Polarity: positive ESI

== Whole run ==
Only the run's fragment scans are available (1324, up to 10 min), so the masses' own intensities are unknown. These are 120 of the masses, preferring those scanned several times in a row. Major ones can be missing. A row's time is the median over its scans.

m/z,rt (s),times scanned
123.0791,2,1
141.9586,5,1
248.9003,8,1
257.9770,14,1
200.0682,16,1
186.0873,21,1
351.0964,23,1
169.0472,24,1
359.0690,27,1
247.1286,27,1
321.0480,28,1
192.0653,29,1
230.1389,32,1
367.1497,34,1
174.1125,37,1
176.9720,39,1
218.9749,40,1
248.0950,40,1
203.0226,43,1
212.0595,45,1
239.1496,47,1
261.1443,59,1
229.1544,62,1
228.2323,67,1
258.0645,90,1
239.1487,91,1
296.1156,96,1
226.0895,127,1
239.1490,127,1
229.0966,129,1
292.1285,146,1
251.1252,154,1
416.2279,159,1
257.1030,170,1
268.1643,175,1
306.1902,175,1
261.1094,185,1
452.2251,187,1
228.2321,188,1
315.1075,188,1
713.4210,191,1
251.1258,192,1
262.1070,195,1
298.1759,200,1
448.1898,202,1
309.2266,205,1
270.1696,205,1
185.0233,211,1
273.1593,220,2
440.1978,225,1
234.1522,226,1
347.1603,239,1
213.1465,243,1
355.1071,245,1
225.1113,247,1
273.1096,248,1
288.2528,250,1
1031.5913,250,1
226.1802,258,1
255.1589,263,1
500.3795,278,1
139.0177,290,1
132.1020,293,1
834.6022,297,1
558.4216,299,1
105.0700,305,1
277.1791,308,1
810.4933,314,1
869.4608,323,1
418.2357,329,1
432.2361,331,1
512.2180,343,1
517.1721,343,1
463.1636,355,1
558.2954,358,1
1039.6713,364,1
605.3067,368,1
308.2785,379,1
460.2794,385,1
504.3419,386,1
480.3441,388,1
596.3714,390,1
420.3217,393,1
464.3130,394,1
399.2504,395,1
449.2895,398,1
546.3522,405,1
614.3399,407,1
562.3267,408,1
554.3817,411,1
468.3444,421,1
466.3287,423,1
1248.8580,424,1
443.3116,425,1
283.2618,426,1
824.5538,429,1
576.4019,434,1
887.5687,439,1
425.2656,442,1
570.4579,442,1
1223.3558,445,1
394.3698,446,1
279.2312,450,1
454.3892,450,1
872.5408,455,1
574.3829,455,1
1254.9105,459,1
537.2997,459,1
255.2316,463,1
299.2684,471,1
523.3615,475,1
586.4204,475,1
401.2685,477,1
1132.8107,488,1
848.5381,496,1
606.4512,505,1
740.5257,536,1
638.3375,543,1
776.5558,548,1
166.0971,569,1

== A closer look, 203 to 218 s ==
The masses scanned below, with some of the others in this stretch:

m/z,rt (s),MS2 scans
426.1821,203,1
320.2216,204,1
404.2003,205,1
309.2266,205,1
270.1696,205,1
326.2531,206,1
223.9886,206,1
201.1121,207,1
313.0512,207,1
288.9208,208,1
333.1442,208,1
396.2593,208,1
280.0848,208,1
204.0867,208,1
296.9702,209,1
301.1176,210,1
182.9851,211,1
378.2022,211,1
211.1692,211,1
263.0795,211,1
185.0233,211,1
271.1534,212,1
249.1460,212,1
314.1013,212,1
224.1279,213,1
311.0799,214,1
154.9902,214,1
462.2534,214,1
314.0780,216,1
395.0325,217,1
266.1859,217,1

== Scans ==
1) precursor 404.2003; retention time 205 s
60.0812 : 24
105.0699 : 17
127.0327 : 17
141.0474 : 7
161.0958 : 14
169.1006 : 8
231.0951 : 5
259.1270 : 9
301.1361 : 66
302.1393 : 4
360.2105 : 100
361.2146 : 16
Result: Mass differences fit CO2 to 360.2105. Ranked ion formulas (unconfirmed): C21H30N3O3S+, score 0.71. Top candidate: [M+H]+ of C21H29N3O3S. If C21H30N3O3S+: peaks explained: 360.2105 C20H30N3OS+, 301.1361 C17H21N2OS+, 259.1270 C15H19N2S+, 231.0951 C13H15N2S+, 169.1006 C13H13+, 161.0958 C11H13O+, 141.0474 C6H9N2S+, 127.0327 C5H7N2S+, 105.0699 C8H9+, 60.0812 C3H10N+.

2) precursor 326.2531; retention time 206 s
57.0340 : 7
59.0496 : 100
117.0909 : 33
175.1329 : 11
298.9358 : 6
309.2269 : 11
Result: [M+NH4]+ of C15H32O6, probably PPG (5), CC(O)COC(C)COC(C)COC(C)COC(C)CO. Likely class: Organooxygen compounds.
Possible structures for C15H32O6 [M+NH4]+ (probability):
  PPG (5), CC(O)COC(C)COC(C)COC(C)COC(C)CO 71%
  OCCCOCCCOCCCOCCCOCCCO 9%
  CC(O)COCC(C)OC(C)COCC(C)OC(C)CO 3%
  not listed 17%
Fragment ions:
  57.0340 C3H5O+
  59.0496 C3H7O+
  117.0909 C6H13O2+
  175.1329 C9H19O3+
  309.2269 C15H33O6+ loss of NH3

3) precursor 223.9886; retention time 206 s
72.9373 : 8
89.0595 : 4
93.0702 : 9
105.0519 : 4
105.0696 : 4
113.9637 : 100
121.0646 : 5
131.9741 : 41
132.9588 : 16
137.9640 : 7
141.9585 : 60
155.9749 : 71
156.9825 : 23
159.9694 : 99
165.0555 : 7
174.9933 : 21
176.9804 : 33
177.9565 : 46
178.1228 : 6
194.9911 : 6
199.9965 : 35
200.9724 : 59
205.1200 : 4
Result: Reads as inorganic or metal-containing ion.

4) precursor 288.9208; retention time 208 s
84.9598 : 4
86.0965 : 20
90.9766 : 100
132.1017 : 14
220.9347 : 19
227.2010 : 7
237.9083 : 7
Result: Reads as inorganic or metal-containing ion.

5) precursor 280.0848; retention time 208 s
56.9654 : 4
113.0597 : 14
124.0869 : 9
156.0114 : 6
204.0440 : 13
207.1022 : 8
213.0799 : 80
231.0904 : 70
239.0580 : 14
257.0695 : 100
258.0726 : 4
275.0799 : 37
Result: Small ions: 124.0869 C6H10N3+, 113.0597 C6H9O2+.

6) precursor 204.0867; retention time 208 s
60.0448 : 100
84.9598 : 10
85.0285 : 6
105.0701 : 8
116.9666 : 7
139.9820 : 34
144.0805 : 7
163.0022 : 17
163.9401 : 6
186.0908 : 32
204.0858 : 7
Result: Best ion formula, uncertain: C8H14NO5+. The call may need more than this one scan.
Fragment ions:
  60.0448 C2H6NO+ loss of C6H8O4
  85.0285 C4H5O2+ loss of C4H9NO3
  204.0858 C8H14NO5+ precursor

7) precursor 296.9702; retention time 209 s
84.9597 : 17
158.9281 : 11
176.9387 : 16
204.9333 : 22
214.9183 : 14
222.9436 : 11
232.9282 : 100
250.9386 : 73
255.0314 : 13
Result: Reads as inorganic or metal-containing ion.

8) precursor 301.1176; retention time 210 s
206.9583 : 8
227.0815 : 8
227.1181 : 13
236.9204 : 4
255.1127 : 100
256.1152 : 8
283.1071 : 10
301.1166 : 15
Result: Ion C16H17N2O4+, likely [M+H]+ of C16H16N2O4; structure open.
Possible structures for C16H16N2O4 [M+H]+ (probability):
  C=CC1=C(C)C(=CC2=C(C)C(=CCC(=O)O)C(=O)N2)NC1=O (in silico) 5%
  C=CC1=C(C)C(=O)NC1=CC1=C(C)C(=CCC(=O)O)C(=O)N1 (in silico) 5%
  not listed 90%
Fragment ions:
  227.0815 C13H11N2O2+ loss of C3H6O2
  227.1181 C14H15N2O+ loss of C2H2O3
  255.1127 C15H15N2O2+ loss of CH2O2
  283.1071 C16H15N2O3+ loss of H2O
  301.1166 C16H17N2O4+ precursor

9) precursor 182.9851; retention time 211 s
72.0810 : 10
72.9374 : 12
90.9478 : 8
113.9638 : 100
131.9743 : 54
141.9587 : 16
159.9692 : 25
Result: Reads as inorganic or metal-containing ion.

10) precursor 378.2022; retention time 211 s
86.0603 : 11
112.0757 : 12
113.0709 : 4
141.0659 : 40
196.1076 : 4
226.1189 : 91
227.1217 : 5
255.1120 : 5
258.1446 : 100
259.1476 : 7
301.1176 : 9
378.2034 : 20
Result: Ranked ion formulas (unconfirmed): C19H28N3O5+, score 0.66. Top candidate: [M+H]+ of C19H27N3O5. If C19H28N3O5+: assigned ions: 301.1176 C16H17N2O4+, 258.1446 C11H20N3O4+, 226.1189 C10H16N3O3+, 196.1076 C9H14N3O2+, 141.0659 C6H9N2O2+, 113.0709 C5H9N2O+, 112.0757 C6H10NO+, 86.0603 C4H8NO+.

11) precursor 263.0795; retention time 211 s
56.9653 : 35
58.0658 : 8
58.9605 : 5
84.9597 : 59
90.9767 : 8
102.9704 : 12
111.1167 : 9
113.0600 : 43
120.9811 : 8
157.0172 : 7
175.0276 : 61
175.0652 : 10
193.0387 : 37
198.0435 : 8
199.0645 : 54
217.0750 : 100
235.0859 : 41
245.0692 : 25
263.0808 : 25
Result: Probably not a sample metabolite as such: calcium adduct ion, CaC9H19O6+.

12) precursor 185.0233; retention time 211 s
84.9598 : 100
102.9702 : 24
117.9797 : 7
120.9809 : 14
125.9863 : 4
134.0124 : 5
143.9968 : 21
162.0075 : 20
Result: Probably not a sample metabolite as such: calcium adduct ion, CaC5H9N2O3+.

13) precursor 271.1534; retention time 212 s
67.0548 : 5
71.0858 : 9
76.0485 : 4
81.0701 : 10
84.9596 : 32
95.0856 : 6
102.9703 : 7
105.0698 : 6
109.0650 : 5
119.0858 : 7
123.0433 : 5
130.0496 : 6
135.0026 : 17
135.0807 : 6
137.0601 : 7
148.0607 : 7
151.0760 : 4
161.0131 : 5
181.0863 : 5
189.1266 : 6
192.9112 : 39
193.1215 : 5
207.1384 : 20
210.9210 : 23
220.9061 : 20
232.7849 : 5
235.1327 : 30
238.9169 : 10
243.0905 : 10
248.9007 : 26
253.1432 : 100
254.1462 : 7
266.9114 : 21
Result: Ion C14H23O5+, likely [M+H]+ of C14H22O5; structure open. Much of the strong signal is not assigned to this ion.

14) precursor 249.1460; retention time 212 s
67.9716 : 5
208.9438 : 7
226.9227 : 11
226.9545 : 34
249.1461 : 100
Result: Reads as inorganic or metal-containing ion. This scan alone may not settle the call.

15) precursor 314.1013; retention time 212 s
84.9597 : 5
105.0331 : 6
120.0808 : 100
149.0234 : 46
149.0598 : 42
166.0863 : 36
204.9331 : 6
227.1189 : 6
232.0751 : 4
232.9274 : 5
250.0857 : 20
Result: [M+H]+ of C17H15NO5, probably 2-[(1-carboxy-2-phenylethyl)carbamoyl]benzoic acid, O=C(O)c1ccccc1C(=O)NC(Cc1ccccc1)C(=O)O. Likely class: Carboxylic acids and derivatives.
Possible structures for C17H15NO5 [M+H]+ (probability):
  2-[(1-carboxy-2-phenylethyl)carbamoyl]benzoic acid, O=C(O)c1ccccc1C(=O)NC(Cc1ccccc1)C(=O)O 76%
  not listed 24%
Fragment ions:
  105.0331 C7H5O+ benzoyl
  120.0808 C8H10N+ phenylalanine immonium
  149.0234 C8H5O3+ (*C(=O)c1ccccc1C(=O)O)
  149.0598 C9H9O2+ (*C(Cc1ccccc1)C(=O)O)
  166.0863 C9H12NO2+ (*NC(Cc1ccccc1)C(=O)O)
  232.0751 C16H10NO+
  250.0857 C16H12NO2+ loss of CH2O2 + H2O

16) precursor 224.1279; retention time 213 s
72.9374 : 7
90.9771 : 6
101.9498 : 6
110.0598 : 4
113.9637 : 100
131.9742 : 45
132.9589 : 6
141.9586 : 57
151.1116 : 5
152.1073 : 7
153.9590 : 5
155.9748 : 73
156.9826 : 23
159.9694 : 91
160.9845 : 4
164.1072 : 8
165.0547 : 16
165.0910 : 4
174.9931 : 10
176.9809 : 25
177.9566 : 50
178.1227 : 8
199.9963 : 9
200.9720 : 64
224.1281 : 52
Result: Best ion formula, uncertain: C12H18NO3+. The call may need more than this one scan. Much of the strong signal is not assigned to this ion.

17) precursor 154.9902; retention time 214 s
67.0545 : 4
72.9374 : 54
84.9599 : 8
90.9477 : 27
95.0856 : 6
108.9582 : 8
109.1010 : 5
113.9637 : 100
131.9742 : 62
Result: Reads as inorganic or metal-containing ion.

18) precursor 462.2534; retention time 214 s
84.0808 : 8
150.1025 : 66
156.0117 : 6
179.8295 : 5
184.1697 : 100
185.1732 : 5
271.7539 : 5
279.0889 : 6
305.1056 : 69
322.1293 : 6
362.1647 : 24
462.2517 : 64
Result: Small ions: 150.1025 C8H12N3+, 84.0808 C5H10N+. Ranked ion formulas (unconfirmed): C23H36N5O3S+, score 0.13.

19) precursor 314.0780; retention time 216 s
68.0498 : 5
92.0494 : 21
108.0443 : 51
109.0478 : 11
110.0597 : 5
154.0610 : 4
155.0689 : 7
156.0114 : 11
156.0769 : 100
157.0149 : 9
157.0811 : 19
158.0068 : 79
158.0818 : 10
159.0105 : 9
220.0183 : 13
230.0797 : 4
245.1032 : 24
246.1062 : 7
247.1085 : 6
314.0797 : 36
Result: Small ions: 158.0818 C7H12NO3+, 156.0769 C6H10N3O2+, 108.0443 C6H6NO+, 92.0494 C6H6N+.

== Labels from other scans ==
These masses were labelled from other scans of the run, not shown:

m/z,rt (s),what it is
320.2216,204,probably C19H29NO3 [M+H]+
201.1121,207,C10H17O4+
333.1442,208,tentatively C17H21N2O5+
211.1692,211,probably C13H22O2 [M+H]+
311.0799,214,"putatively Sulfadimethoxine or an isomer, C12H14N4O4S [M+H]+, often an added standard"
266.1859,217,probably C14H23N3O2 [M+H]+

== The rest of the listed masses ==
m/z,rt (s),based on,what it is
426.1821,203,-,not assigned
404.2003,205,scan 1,not assigned
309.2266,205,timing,"probably [M+H]+ of the molecule that gives 326.2531 (likely PPG (5)), usually a lab contaminant"
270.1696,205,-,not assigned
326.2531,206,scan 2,"likely PPG (5), C15H32O6 [M+NH4]+, usually a lab contaminant"
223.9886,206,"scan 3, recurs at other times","probably an inorganic or metal-containing ion (perhaps background, or a peak's tail)"
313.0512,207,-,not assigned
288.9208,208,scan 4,probably an inorganic or metal-containing ion
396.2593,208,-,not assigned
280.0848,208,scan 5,not assigned
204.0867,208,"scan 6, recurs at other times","tentatively C8H14NO5+ (perhaps background, or a peak's tail)"
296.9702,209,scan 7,probably an inorganic or metal-containing ion
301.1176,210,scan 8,probably C16H16N2O4 [M+H]+
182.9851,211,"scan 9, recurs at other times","probably an inorganic or metal-containing ion (perhaps background, or a peak's tail)"
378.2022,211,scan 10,not assigned
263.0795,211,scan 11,probably a calcium adduct ion
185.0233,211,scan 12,probably a calcium adduct ion
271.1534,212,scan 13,probably C14H22O5 [M+H]+ (the spectrum may be mixed)
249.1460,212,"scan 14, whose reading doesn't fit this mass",not assigned
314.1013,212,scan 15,"likely 2-[(1-carboxy-2-phenylethyl)carbamoyl]benzoic acid, C17H15NO5 [M+H]+"
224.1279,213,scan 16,tentatively C12H18NO3+ (the spectrum may be mixed)
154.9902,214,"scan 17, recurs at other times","probably an inorganic or metal-containing ion (perhaps background, or a peak's tail)"
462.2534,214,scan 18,not assigned
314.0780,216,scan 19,not assigned
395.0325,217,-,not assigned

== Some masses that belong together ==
- At 206 s, 2 masses probably come from one molecule, likely PPG (5) (C15H32O6), usually a lab contaminant: 326.2531 [M+NH4]+ and 309.2266 [M+H]+.